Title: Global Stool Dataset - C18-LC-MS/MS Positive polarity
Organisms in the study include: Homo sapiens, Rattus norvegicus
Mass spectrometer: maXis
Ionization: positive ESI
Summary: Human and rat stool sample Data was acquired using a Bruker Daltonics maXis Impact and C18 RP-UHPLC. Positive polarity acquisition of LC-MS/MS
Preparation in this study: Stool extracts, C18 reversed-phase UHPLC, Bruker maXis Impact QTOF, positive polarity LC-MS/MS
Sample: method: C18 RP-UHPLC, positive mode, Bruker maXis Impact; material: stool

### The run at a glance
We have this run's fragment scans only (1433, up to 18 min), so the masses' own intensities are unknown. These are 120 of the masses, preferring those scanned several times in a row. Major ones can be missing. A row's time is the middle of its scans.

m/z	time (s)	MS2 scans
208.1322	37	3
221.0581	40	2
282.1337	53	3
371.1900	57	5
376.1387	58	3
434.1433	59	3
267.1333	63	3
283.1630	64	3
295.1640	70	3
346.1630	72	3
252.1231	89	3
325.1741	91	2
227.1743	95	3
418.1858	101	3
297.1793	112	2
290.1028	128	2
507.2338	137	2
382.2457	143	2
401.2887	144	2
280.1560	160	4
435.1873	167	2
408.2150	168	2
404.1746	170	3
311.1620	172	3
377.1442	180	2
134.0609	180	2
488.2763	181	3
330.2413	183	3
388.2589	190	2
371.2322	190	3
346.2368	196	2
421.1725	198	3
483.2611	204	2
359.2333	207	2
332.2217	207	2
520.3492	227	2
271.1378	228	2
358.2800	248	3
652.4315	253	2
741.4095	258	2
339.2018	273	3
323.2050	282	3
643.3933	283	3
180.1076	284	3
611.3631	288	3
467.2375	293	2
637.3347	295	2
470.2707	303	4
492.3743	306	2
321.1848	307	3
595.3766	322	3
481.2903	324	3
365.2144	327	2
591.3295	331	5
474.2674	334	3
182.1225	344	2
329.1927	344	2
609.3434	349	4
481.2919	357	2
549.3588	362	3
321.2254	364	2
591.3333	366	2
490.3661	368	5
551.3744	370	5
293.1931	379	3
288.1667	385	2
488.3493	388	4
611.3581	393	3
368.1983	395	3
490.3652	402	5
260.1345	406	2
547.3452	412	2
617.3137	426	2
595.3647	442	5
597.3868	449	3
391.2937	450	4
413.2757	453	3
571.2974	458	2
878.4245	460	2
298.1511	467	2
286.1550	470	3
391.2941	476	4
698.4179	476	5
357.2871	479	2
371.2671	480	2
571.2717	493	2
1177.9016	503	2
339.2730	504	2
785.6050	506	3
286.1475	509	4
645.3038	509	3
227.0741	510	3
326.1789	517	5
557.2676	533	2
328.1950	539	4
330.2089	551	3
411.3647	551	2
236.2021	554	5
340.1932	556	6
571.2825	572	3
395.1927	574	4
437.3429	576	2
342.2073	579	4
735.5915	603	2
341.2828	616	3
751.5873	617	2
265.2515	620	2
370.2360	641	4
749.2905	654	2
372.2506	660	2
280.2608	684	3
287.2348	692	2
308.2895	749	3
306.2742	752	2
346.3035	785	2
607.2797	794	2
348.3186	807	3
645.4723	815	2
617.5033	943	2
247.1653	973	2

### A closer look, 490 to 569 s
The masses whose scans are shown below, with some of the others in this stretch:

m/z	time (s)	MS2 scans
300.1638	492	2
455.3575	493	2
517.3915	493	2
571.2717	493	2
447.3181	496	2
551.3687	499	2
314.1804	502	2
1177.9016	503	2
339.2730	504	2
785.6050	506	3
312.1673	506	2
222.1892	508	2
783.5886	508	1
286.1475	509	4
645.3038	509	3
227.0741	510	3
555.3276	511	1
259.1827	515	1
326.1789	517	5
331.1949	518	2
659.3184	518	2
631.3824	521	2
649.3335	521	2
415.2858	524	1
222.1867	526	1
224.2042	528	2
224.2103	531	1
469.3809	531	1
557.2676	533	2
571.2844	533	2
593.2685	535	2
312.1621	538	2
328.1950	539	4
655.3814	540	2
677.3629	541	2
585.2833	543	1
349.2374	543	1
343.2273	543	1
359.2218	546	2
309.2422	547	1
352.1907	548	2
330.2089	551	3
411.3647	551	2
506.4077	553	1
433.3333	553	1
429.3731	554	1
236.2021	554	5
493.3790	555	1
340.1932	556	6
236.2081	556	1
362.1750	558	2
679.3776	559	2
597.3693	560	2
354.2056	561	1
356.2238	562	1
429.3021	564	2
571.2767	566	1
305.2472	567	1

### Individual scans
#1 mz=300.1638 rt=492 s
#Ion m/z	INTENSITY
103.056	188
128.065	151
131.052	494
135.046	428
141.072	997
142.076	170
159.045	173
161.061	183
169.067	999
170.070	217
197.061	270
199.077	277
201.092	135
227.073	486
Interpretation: Tentative formulas, best first: C15H26NO3S+ 0.25.

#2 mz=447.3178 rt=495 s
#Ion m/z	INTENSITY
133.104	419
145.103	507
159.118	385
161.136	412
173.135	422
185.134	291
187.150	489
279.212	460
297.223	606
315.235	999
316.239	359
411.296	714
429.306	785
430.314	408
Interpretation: Neutral losses: H2O to 429.306, 2 H2O to 411.296.

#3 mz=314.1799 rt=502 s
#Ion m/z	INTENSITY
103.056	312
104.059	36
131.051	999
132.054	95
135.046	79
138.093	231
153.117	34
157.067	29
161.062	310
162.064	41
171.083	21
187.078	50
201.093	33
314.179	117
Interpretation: Tentative formulas, best first: C16H28NO3S+ 0.10.

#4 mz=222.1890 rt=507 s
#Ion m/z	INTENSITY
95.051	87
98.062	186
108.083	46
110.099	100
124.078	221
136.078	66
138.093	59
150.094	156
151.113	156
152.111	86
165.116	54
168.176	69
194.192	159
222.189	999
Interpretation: Unknown.

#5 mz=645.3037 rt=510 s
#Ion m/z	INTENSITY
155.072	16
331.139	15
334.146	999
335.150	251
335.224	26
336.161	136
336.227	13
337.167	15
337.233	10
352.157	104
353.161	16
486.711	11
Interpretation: Ion formula probably C29H51NaO12P+. Another ion of the same compound would help confirm this.

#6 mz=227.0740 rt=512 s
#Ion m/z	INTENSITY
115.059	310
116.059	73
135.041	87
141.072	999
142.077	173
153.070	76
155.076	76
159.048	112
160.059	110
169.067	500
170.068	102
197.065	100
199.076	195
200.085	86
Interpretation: Tentative formulas, best first: C11H15O3S+ 0.35.

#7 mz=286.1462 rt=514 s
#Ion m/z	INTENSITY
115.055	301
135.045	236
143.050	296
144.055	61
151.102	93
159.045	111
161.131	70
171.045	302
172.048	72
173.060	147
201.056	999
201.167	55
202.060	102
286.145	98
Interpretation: Fragments with one fitting formula: 115.055 C9H7+.

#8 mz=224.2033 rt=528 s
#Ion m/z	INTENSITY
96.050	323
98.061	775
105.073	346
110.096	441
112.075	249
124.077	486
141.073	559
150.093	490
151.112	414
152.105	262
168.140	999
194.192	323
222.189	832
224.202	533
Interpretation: Neutral losses: CH2O to 194.192, C4H8 to 168.140. Fragments with one fitting formula: 124.077 C7H10NO+, 98.061 C5H8NO+.

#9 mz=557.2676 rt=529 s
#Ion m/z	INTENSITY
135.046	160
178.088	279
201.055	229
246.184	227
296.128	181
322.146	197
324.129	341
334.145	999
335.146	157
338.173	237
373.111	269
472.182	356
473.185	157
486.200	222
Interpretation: Unknown.

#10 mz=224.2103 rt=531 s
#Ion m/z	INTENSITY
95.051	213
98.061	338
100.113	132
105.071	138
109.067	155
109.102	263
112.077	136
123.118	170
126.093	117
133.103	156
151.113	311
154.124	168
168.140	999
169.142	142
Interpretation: No confident match or formula.

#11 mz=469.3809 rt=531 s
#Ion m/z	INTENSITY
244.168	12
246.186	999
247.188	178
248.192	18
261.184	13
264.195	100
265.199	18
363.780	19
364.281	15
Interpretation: Ion formula probably C28H50N2NaO2+.
Peaks: 246.186: C16H24NO+

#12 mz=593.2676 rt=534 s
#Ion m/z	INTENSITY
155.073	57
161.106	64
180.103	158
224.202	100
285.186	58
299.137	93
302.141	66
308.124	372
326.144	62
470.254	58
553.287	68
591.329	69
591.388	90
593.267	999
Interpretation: Not annotated.

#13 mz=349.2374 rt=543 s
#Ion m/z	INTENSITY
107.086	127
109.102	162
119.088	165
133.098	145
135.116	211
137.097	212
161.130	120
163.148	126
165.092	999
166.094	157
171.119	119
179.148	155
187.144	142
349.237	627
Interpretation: Ion formula C21H33O4+; adduct and structure open.
Peaks: 107.086: C8H11+ | 109.102: C8H13+ | 135.116: C10H15+ | 163.148: C12H19+ | 165.092: C10H13O2+ | 349.237: C21H33O4+ precursor

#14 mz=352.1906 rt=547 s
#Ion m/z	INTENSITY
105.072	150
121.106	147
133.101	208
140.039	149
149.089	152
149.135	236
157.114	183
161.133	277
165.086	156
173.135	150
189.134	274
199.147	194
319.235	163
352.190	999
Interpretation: Ion formula probably C20H27NNaO3+. Another ion of the same compound would help confirm this. Much of the strong signal is not assigned to this ion.

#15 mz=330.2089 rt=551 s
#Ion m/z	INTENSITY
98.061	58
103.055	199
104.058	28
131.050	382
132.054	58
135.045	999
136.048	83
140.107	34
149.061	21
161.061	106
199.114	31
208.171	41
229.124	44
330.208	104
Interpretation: Ion formula C20H28NO3+; adduct and structure open. Likely class: Benzodioxoles.
Peaks: 98.061: C5H8NO+ | 131.050: C9H7O+ | 135.045: C8H7O2+ | 161.061: C10H9O2+ | 330.208: C20H28NO3+ precursor

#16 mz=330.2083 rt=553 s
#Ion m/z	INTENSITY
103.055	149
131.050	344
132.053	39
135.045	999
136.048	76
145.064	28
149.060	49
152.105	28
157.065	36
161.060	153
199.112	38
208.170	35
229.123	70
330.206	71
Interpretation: Ion formula C20H28NO3+; adduct and structure open. Likely class: Benzodioxoles.
Peaks: 103.055: C8H7+ | 131.050: C9H7O+ | 135.045: C8H7O2+ | 149.060: C9H9O2+ | 161.060: C10H9O2+ | 229.123: C15H17O2+ | 330.206: C20H28NO3+ precursor

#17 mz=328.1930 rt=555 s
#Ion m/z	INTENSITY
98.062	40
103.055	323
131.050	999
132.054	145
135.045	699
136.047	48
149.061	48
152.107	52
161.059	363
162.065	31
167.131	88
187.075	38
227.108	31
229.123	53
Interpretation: Ion formula C20H26NO3+; adduct and structure open. Likely class: Benzodioxoles.
Peaks: 103.055: C8H7+ | 131.050: C9H7O+ | 135.045: C8H7O2+ | 149.061: C9H9O2+ | 152.107: C9H14NO+ | 161.059: C10H9O2+ | 229.123: C15H17O2+

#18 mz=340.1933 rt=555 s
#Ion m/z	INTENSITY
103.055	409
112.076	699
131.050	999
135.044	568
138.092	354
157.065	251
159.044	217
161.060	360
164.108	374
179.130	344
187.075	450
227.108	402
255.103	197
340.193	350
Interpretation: Ion formula C21H26NO3+; adduct and structure open. Likely class: Benzodioxoles.
Peaks: 103.055: C8H7+ | 112.076: C6H10NO+ | 131.050: C9H7O+ | 135.044: C8H7O2+ | 138.092: C8H12NO+ | 157.065: C11H9O+ | 159.044: C10H7O2+ | 161.060: C10H9O2+ | 164.108: C10H14NO+ | 187.075: C12H11O2+ | 227.108: C15H15O2+ | 340.193: C21H26NO3+ precursor

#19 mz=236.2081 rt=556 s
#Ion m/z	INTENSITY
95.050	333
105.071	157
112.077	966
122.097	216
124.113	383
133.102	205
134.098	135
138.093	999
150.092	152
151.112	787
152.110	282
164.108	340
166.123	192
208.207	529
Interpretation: No confident match or formula.

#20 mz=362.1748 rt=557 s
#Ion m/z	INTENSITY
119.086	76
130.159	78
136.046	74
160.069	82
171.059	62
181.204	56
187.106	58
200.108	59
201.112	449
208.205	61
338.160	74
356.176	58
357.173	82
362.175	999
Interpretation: Fragments with one fitting formula: 130.159 C8H20N+, 119.086 C9H11+.

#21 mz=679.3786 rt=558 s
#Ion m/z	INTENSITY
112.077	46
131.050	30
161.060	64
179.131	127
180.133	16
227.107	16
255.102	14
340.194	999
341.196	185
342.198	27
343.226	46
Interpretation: Ion formula C42H51N2O6+; adduct and structure open.
Peaks: 112.077: C6H10NO+ | 161.060: C10H9O2+ | 343.226: C22H31O3+

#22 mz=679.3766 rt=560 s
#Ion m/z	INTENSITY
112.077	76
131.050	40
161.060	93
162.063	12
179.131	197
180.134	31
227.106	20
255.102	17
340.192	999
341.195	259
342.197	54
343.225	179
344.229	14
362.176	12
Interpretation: Ion formula C42H51N2O6+; adduct and structure open.
Peaks: 131.050: C9H7O+ | 161.060: C10H9O2+ | 343.225: C22H31O3+

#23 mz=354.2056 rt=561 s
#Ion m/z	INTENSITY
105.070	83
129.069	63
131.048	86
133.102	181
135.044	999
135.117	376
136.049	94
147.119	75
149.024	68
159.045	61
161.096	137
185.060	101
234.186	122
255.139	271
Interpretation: Ion formula C22H28NO3+; adduct and structure open. Likely class: Benzodioxoles.
Peaks: 105.070: C8H9+ | 129.069: C10H9+ | 131.048: C9H7O+ | 133.102: C10H13+ | 135.044: C8H7O2+ | 135.117: C10H15+ | 149.024: C8H5O3+ | 161.096: C11H13O+ | 185.060: C12H9O2+ | 234.186: C15H24NO+ | 255.139: C17H19O2+

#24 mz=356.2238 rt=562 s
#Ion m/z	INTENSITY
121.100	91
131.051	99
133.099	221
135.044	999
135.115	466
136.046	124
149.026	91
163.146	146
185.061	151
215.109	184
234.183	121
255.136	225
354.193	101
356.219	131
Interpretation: Ion formula C22H30NO3+; adduct and structure open. Likely class: Benzodioxoles.
Peaks: 121.100: C9H13+ | 135.044: C8H7O2+ | 135.115: C10H15+ | 163.146: C12H19+ | 255.136: C17H19O2+ | 356.219: C22H30NO3+ precursor

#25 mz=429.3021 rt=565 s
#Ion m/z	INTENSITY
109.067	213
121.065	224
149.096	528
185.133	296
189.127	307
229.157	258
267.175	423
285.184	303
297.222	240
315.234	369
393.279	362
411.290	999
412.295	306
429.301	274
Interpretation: Ion C27H41O4+, likely [M+H]+ of C27H40O4; structure open.
Peaks: 121.065: C8H9O+ | 149.096: C10H13O+ | 185.133: C14H17+ | 189.127: C13H17O+ | 229.157: C16H21O+ | 267.175: C19H23O+ | 285.184: C19H25O2+ | 297.222: C21H29O+ | 393.279: C27H37O2+ | 411.290: C27H39O3+ | 429.301: C27H41O4+ precursor

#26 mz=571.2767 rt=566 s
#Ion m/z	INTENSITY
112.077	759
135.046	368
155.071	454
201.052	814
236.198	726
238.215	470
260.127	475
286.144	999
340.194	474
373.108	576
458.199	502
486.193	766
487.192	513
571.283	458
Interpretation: Ion formula C34H39N2O6+; adduct and structure open. Likely class: Benzodioxoles.
Peaks: 112.077: C6H10NO+ | 155.071: C8H11O3+ | 201.052: C7H9N2O5+ | 236.198: C15H26NO+ | 238.215: C15H28NO+ | 260.127: C15H18NO3+ | 286.144: C17H20NO3+ | 373.108: C23H17O5+ | 571.283: C34H39N2O6+ precursor

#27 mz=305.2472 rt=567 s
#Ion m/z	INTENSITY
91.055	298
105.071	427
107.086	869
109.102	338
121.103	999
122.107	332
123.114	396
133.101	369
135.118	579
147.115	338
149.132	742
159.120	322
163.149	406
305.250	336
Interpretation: Ion formula C20H33O2+; adduct and structure open.

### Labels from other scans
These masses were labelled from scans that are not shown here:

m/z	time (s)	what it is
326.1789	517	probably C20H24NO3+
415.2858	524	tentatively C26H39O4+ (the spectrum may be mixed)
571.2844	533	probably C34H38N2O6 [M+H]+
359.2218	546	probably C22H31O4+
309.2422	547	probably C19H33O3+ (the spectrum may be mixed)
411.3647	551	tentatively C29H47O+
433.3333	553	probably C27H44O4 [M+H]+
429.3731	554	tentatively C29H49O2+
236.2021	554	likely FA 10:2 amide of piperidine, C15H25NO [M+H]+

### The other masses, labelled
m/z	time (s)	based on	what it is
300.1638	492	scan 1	not assigned
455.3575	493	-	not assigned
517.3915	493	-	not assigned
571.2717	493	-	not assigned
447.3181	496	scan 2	not assigned
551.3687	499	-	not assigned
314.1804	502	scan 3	not assigned
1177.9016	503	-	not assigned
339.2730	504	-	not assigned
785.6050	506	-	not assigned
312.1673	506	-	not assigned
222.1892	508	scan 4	not assigned
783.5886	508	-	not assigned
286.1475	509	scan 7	not assigned
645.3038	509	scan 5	tentatively C29H51NaO12P+
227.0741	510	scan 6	not assigned
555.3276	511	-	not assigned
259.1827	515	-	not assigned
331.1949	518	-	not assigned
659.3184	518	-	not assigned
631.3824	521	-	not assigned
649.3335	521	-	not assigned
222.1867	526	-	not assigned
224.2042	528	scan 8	not assigned
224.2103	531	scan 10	not assigned
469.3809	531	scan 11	tentatively C28H50N2NaO2+
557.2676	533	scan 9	not assigned
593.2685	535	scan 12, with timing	probably [M+Na]+ of the molecule that gives 571.2844 (C34H38N2O6)
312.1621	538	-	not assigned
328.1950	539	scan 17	C20H26NO3+
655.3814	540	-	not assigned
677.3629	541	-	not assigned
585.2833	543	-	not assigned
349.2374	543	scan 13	C21H33O4+
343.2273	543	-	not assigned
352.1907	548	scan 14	tentatively C20H27NNaO3+ (the spectrum may be mixed)
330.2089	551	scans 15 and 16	C20H28NO3+
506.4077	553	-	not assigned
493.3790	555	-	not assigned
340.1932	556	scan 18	C21H26NO3+
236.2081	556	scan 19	not assigned
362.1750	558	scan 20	not assigned
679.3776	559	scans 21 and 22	C42H51N2O6+
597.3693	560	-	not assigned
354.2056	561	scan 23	C22H28NO3+
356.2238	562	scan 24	C22H30NO3+
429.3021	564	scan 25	probably C27H40O4 [M+H]+
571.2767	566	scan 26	C34H39N2O6+
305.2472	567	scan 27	probably C20H33O2+

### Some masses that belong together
- At 533 s, 2 masses probably come from one molecule, C34H38N2O6: 571.2844 [M+H]+ and 593.2685 [M+Na]+.